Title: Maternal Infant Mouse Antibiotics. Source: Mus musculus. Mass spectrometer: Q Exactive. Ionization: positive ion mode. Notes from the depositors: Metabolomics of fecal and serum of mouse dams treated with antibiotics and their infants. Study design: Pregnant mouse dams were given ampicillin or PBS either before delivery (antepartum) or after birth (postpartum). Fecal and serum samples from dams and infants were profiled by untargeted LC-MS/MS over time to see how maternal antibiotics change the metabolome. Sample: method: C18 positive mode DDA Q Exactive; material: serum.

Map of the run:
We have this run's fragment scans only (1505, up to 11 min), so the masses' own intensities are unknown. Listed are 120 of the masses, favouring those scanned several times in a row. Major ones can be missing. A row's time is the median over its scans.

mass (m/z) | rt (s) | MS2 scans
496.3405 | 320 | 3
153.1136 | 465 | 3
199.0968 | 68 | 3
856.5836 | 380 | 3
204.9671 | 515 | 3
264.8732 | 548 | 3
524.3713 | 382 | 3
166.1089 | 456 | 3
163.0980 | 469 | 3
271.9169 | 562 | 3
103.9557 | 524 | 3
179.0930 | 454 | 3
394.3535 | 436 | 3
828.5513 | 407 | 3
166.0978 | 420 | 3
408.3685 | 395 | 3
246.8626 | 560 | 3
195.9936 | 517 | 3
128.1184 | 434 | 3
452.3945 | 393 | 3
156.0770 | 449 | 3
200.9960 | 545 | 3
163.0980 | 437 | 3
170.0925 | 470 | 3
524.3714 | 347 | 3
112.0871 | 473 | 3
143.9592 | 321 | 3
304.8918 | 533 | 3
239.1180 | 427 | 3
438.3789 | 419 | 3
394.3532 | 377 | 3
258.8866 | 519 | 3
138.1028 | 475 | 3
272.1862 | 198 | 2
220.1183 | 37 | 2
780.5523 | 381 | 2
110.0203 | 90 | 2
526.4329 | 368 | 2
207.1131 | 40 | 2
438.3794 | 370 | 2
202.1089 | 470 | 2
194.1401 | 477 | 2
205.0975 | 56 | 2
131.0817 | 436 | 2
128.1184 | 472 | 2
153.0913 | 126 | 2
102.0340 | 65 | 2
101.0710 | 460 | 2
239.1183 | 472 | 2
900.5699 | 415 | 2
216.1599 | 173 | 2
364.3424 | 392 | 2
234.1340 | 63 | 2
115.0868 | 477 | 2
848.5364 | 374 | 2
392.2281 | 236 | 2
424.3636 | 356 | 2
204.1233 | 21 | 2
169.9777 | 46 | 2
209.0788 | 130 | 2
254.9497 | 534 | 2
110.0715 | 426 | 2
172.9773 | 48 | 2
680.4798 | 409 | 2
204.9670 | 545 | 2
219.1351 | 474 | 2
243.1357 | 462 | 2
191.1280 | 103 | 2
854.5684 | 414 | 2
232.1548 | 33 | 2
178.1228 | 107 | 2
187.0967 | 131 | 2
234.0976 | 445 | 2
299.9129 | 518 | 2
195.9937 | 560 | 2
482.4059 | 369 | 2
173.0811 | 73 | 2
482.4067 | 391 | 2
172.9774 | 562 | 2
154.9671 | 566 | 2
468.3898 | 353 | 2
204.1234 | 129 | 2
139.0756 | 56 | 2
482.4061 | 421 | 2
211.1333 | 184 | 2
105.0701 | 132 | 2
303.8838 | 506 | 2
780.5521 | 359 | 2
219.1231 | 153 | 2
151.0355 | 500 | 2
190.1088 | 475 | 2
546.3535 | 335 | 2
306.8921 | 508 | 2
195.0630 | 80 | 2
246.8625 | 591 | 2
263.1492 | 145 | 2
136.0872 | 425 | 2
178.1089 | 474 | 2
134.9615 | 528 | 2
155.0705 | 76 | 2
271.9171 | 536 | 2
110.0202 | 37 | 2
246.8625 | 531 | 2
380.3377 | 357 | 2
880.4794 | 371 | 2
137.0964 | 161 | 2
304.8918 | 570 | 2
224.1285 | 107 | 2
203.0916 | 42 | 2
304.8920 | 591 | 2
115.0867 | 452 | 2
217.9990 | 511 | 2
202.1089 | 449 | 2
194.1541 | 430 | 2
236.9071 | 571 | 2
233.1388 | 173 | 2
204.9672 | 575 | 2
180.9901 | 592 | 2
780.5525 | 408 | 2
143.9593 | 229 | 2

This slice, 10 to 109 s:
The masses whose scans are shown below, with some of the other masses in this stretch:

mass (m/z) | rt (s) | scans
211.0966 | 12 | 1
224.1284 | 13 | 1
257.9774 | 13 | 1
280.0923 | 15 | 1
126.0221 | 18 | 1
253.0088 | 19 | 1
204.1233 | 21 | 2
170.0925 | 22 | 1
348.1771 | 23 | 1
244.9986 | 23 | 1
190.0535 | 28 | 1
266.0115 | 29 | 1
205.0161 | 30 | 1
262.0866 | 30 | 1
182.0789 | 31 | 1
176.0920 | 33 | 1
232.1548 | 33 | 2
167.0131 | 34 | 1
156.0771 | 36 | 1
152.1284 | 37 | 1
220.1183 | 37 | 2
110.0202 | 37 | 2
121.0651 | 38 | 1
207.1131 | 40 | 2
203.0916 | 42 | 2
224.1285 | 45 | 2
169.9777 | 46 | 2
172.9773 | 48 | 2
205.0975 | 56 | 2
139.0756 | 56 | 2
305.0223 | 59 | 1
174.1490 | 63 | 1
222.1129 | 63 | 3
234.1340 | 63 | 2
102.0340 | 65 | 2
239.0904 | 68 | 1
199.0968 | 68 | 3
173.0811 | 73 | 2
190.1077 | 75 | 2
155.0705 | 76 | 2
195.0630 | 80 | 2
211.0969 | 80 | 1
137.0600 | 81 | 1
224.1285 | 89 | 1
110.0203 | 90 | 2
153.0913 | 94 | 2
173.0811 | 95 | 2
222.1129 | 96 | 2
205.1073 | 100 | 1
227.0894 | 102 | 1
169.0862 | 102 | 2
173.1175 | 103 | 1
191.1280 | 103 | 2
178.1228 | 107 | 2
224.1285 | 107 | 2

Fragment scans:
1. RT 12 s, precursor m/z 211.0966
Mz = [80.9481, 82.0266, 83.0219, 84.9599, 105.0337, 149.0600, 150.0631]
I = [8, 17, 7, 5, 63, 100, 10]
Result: Likely 2-(2-Hydroxyethoxy)ethyl benzoate, O=C(OCCOCCO)c1ccccc1 (C11H14O4, [M+H]+). This scan alone may not settle the call.
Ranked candidates for C11H14O4 [M+H]+: 71% 2-(2-Hydroxyethoxy)ethyl benzoate, O=C(OCCOCCO)c1ccccc1; 29% something else
Peak formulas, by exact mass: 105.0337 C7H5O+ benzoyl; 149.0600 C9H9O2+ (piece *CCOC(=O)c1ccccc1)

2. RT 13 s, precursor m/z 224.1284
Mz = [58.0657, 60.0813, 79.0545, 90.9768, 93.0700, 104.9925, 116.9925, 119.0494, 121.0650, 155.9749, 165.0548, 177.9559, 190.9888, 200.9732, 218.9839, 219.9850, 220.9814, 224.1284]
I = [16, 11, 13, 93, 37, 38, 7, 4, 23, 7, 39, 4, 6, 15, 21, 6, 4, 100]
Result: Best ion formula, uncertain: C12H18NO3+.

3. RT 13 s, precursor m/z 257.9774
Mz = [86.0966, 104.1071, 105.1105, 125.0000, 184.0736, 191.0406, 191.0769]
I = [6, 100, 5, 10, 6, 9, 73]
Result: Reads as inorganic or metal-containing ion. This scan alone may not settle the call.

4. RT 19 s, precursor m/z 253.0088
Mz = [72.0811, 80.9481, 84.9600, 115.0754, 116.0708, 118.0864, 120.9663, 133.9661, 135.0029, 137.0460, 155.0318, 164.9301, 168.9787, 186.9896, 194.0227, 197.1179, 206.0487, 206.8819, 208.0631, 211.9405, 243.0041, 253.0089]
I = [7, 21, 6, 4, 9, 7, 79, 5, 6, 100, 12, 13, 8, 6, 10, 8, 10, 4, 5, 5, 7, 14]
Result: Neutral losses: H3PO4 to 155.0318, C5H8O4 to 120.9663. No confident formula. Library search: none.

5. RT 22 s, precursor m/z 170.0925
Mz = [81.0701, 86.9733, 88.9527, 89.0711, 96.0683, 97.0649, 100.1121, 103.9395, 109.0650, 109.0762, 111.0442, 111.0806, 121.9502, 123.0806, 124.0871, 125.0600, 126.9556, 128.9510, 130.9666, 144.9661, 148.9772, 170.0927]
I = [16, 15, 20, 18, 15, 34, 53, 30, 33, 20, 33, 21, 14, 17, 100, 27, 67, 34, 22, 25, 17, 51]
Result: Best ion formula, uncertain: C7H12N3O2+.

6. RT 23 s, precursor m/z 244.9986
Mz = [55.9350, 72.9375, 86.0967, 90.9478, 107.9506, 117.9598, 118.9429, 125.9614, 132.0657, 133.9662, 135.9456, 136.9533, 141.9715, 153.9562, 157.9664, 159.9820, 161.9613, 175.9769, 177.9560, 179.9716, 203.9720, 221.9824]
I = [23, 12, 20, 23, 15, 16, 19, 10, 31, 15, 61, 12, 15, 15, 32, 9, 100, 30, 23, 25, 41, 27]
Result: Reads as inorganic or metal-containing ion.

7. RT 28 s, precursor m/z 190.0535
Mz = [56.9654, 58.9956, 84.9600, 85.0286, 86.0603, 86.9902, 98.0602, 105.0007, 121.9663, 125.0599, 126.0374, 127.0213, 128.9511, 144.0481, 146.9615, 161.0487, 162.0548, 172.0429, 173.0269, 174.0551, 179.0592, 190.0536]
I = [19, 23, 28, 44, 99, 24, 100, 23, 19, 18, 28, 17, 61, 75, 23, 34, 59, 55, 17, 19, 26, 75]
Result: Best ion formula, uncertain: C7H12NO3S+.
Peak formulas, by exact mass: 58.9956 C2H3S+; 85.0286 C4H5O2+; 86.0603 C4H8NO+; 86.9902 C3H3OS+; 98.0602 C5H8NO+ loss of C2H4O2S; 105.0007 C3H5O2S+ loss of C4H7NO; 125.0599 C7H9O2+ loss of H3NOS; 126.0374 C6H8NS+ loss of CH2O2 + H2O; 127.0213 C6H7OS+ loss of CH5NO2; 144.0481 C6H10NOS+ loss of CH2O2; 172.0429 C7H10NO2S+ loss of H2O; 173.0269 C7H9O3S+ loss of NH3; 190.0536 precursor

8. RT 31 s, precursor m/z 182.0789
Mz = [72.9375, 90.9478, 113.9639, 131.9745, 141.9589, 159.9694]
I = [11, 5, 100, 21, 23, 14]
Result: Best ion formula, uncertain: C7H13NNaO3+. This ion alone may not settle the call. Some main peaks are unassigned, so the spectrum may be mixed.

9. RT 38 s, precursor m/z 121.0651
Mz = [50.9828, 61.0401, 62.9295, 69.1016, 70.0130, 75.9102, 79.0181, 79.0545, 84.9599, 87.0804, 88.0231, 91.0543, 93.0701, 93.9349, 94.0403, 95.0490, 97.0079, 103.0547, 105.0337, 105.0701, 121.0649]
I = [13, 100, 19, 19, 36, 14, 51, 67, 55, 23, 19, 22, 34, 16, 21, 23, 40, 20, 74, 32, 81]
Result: The ion is C8H9O+.

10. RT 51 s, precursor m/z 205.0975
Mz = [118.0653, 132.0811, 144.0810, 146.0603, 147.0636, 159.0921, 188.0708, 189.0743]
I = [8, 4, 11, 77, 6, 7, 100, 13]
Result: Tryptophan, C11H12N2O2, [M+H]+, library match (level 2). SMILES NC(Cc1c[nH]c2ccccc12)C(=O)O Ambiguous: O=C(O)CNCc1c[nH]c2ccccc12 fits too.
Peak formulas, by exact mass: 118.0653 C8H8N+ loss of C3H5NO2; 132.0811 C9H10N+ loss of C2H3NO2; 144.0810 C10H10N+ loss of CH3NO2; 146.0603 C9H8NO+ loss of C2H5NO; 159.0921 C10H11N2+ loss of CH2O2; 188.0708 C11H10NO2+ loss of NH3

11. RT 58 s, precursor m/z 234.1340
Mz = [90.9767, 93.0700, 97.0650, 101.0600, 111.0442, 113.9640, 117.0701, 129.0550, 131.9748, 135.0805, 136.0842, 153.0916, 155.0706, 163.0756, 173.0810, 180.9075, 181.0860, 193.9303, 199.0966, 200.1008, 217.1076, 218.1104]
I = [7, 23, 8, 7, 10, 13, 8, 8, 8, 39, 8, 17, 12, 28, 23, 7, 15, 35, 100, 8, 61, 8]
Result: Ion C10H20NO5+, likely [M+NH4]+ of C10H16O5; structure open.
Peak formulas, by exact mass: 93.0700 C7H9+; 97.0650 C6H9O+; 101.0600 C5H9O2+; 111.0442 C6H7O2+; 117.0701 C9H9+; 129.0550 C6H9O3+; 135.0805 C9H11O+; 153.0916 C9H13O2+; 155.0706 C8H11O3+; 163.0756 C10H11O2+; 173.0810 C8H13O4+ loss of C2H7NO; 181.0860 C10H13O3+ loss of 2 H2O + NH3; 199.0966 C10H15O4+ loss of H2O + NH3; 217.1076 C10H17O5+ loss of NH3

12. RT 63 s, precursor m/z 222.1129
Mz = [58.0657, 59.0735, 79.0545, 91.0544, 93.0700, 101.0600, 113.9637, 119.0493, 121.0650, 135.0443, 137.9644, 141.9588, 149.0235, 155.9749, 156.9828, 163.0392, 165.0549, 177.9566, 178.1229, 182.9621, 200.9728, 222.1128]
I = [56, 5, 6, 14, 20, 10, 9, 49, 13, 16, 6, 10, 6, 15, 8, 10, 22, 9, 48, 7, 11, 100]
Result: The ion is C12H16NO3+.
Peak formulas, by exact mass: 58.0657 C3H8N+; 79.0545 C6H7+; 91.0544 C7H7+; 93.0700 C7H9+; 101.0600 C5H9O2+; 119.0493 C8H7O+; 121.0650 C8H9O+; 135.0443 C8H7O2+ loss of C4H9NO; 149.0235 C8H5O3+ loss of C4H11N; 163.0392 C9H7O3+ loss of C3H9N; 165.0549 C9H9O3+ loss of C3H7N; 178.1229 C11H16NO+ loss of CO2; 222.1128 precursor

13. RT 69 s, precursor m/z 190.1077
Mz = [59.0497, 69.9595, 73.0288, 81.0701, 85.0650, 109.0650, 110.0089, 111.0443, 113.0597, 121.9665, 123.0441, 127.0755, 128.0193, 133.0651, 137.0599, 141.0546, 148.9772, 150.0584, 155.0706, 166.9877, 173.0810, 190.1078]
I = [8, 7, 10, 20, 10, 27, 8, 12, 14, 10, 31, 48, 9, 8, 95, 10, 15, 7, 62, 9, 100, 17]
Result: The ion is C8H16NO4+.
Peak formulas, by exact mass: 59.0497 C3H7O+; 73.0288 C3H5O2+; 81.0701 C6H9+; 85.0650 C5H9O+; 109.0650 C7H9O+; 111.0443 C6H7O2+; 113.0597 C6H9O2+ loss of C2H7NO2; 123.0441 C7H7O2+; 127.0755 C7H11O2+ loss of CH5NO2; 137.0599 C8H9O2+ loss of 2 H2O + NH3; 141.0546 C7H9O3+; 155.0706 C8H11O3+ loss of H2O + NH3; 173.0810 C8H13O4+ loss of NH3; 190.1078 precursor

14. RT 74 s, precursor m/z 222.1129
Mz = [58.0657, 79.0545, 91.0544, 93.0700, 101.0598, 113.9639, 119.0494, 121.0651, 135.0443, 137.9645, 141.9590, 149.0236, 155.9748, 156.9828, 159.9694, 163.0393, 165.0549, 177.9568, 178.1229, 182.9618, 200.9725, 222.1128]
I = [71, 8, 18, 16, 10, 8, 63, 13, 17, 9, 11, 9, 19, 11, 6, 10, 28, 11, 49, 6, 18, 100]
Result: The ion is C12H16NO3+.
Peak formulas, by exact mass: 58.0657 C3H8N+; 79.0545 C6H7+; 91.0544 C7H7+; 93.0700 C7H9+; 101.0598 C5H9O2+; 119.0494 C8H7O+; 121.0651 C8H9O+; 135.0443 C8H7O2+ loss of C4H9NO; 149.0236 C8H5O3+ loss of C4H11N; 163.0393 C9H7O3+ loss of C3H9N; 165.0549 C9H9O3+ loss of C3H7N; 178.1229 C11H16NO+ loss of CO2; 222.1128 precursor

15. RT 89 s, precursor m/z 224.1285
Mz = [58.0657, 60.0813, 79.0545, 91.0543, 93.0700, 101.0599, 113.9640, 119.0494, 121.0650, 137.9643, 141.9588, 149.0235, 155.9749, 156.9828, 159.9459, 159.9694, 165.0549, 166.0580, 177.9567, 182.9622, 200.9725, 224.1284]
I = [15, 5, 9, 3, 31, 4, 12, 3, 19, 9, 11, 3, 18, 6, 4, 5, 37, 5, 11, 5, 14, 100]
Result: The ion is C12H18NO3+.
Peak formulas, by exact mass: 58.0657 C3H8N+; 60.0813 C3H10N+; 79.0545 C6H7+; 91.0543 C7H7+; 93.0700 C7H9+; 101.0599 C5H9O2+; 119.0494 C8H7O+; 121.0650 C8H9O+; 165.0549 C9H9O3+ loss of C3H9N; 224.1284 precursor

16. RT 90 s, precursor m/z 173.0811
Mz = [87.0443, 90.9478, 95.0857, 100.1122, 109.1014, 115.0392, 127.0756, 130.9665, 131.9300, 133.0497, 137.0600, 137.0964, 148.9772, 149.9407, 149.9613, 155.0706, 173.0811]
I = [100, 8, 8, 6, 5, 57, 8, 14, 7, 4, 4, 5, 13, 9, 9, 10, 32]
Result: The ion is C8H13O4+.
Peak formulas, by exact mass: 87.0443 C4H7O2+ loss of C4H6O2; 95.0857 C7H11+ loss of CH2O4; 115.0392 C5H7O3+ loss of C3H6O; 127.0756 C7H11O2+ loss of CH2O2; 133.0497 C5H9O4+ loss of C3H4; 137.0600 C8H9O2+ loss of 2 H2O; 155.0706 C8H11O3+ loss of H2O; 173.0811 precursor

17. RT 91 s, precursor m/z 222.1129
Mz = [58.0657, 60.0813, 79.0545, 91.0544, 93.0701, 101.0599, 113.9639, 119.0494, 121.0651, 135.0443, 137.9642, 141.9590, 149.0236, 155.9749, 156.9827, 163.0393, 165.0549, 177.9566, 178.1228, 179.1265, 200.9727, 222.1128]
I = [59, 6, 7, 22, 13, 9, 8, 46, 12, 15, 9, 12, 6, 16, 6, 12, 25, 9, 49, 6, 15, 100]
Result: The ion is C12H16NO3+.
Peak formulas, by exact mass: 58.0657 C3H8N+; 60.0813 C3H10N+; 79.0545 C6H7+; 91.0544 C7H7+; 93.0701 C7H9+; 101.0599 C5H9O2+; 119.0494 C8H7O+; 121.0651 C8H9O+; 135.0443 C8H7O2+ loss of C4H9NO; 149.0236 C8H5O3+ loss of C4H11N; 163.0393 C9H7O3+ loss of C3H9N; 165.0549 C9H9O3+ loss of C3H7N; 178.1228 C11H16NO+ loss of CO2; 222.1128 precursor

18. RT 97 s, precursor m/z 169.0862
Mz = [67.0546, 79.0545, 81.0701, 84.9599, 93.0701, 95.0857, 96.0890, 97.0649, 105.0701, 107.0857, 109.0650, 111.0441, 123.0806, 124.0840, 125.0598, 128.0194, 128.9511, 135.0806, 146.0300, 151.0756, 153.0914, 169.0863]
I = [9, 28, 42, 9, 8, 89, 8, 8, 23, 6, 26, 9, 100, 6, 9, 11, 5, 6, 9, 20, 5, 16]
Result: The ion is C9H13O3+.
Peak formulas, by exact mass: 67.0546 C5H7+; 79.0545 C6H7+ loss of C3H6O3; 81.0701 C6H9+ loss of C3H4O3; 93.0701 C7H9+ loss of C2H4O3; 95.0857 C7H11+ loss of C2H2O3; 97.0649 C6H9O+ loss of C3H4O2; 105.0701 C8H9+ loss of CH2O2 + H2O; 107.0857 C8H11+ loss of CH2O3; 109.0650 C7H9O+ loss of C2H4O2; 111.0441 C6H7O2+ loss of C3H6O; 123.0806 C8H11O+ loss of CH2O2; 125.0598 C7H9O2+ loss of C2H4O; 151.0756 C9H11O2+ loss of H2O; 169.0863 precursor

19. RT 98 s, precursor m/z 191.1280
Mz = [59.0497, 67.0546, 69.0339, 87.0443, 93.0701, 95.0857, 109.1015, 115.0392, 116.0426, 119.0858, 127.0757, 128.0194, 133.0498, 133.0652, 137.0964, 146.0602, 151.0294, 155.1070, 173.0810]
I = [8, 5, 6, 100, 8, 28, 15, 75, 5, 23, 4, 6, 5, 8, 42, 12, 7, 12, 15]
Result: Ion C9H19O4+, likely [M+H]+ of C9H18O4; structure open.
Peak formulas, by exact mass: 59.0497 C3H7O+; 67.0546 C5H7+; 69.0339 C4H5O+; 87.0443 C4H7O2+; 93.0701 C7H9+; 95.0857 C7H11+; 109.1015 C8H13+; 119.0858 C9H11+; 127.0757 C7H11O2+; 133.0498 C5H9O4+ loss of C4H10; 137.0964 C9H13O+ loss of 3 H2O; 155.1070 C9H15O2+ loss of 2 H2O

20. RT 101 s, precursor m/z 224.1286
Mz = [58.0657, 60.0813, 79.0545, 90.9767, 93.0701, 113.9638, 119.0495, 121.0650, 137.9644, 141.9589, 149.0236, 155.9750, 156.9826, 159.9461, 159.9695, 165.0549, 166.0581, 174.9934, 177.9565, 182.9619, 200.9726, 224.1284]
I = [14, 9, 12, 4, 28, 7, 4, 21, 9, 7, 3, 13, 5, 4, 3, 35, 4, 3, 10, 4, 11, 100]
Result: The ion is C12H18NO3+.
Peak formulas, by exact mass: 58.0657 C3H8N+; 60.0813 C3H10N+; 79.0545 C6H7+; 93.0701 C7H9+; 119.0495 C8H7O+; 121.0650 C8H9O+; 165.0549 C9H9O3+ loss of C3H9N; 224.1284 precursor

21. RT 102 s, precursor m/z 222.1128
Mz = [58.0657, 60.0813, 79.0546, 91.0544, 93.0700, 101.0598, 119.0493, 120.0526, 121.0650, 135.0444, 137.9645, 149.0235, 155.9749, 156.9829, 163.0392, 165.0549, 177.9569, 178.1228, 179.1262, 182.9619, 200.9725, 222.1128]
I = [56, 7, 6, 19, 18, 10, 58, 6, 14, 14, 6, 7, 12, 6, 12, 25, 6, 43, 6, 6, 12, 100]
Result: The ion is C12H16NO3+.
Peak formulas, by exact mass: 58.0657 C3H8N+; 60.0813 C3H10N+; 79.0546 C6H7+; 91.0544 C7H7+; 93.0700 C7H9+; 101.0598 C5H9O2+; 119.0493 C8H7O+; 121.0650 C8H9O+; 135.0444 C8H7O2+ loss of C4H9NO; 149.0235 C8H5O3+ loss of C4H11N; 163.0392 C9H7O3+ loss of C3H9N; 165.0549 C9H9O3+ loss of C3H7N; 178.1228 C11H16NO+ loss of CO2; 222.1128 precursor

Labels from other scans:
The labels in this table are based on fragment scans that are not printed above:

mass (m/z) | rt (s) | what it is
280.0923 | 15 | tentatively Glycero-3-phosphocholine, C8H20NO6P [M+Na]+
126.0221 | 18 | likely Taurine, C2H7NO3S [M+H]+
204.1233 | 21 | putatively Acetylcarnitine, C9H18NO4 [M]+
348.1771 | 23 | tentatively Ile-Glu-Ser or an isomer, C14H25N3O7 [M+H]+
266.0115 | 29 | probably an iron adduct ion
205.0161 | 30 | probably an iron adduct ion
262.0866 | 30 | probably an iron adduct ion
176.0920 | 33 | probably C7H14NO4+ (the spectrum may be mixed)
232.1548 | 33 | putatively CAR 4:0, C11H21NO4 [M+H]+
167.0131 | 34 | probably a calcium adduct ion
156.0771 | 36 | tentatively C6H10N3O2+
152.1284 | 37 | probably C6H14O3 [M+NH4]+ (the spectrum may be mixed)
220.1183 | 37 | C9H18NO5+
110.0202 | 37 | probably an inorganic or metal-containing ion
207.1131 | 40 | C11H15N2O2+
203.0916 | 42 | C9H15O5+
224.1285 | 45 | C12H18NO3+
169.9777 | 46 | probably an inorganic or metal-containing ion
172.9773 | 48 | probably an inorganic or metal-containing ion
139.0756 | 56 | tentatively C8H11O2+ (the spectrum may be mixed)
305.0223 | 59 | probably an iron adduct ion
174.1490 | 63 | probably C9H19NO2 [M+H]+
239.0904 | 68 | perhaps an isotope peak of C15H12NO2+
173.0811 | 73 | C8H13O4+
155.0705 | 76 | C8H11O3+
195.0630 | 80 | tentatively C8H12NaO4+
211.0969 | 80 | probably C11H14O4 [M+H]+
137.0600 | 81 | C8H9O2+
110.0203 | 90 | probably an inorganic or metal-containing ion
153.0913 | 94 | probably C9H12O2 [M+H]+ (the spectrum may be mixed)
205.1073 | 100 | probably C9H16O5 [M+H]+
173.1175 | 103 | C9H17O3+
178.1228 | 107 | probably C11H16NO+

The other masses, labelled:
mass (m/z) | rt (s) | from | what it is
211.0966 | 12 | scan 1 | likely 2-(2-Hydroxyethoxy)ethyl benzoate, C11H14O4 [M+H]+, usually a lab contaminant
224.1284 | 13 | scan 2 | tentatively C12H18NO3+
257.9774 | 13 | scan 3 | probably an inorganic or metal-containing ion
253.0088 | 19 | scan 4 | unknown
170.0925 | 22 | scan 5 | tentatively C7H12N3O2+
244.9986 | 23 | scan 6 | probably an inorganic or metal-containing ion
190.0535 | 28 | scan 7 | tentatively C7H12NO3S+
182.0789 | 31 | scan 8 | tentatively C7H13NNaO3+ (the spectrum may be mixed)
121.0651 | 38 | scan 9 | probably C8H9O+
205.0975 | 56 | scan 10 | putatively Tryptophan or an isomer, C11H12N2O2 [M+H]+
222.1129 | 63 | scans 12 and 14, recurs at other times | C12H16NO3+ (perhaps background, or a peak's tail)
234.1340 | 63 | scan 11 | probably C10H16O5 [M+NH4]+
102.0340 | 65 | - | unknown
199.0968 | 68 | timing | probably [M+H-H2O]+ of the molecule that gives 234.1340 (C10H16O5)
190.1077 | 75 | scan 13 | C8H16NO4+
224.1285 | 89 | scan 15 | C12H18NO3+
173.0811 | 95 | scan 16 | C8H13O4+
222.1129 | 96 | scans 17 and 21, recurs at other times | C12H16NO3+ (perhaps background, or a peak's tail)
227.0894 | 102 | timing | probably [M+Na]+ of the molecule that gives 205.1073 (C9H16O5)
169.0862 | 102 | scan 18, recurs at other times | C9H13O3+ (perhaps background, or a peak's tail)
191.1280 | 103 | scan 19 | probably C9H18O4 [M+H]+
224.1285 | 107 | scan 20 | C12H18NO3+

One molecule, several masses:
- At 63 s, 2 masses probably come from one molecule, C10H16O5: 234.1340 [M+NH4]+ and 199.0968 [M+H-H2O]+.
- At 100 s, 2 masses probably come from one molecule, C9H16O5: 205.1073 [M+H]+ and 227.0894 [M+Na]+.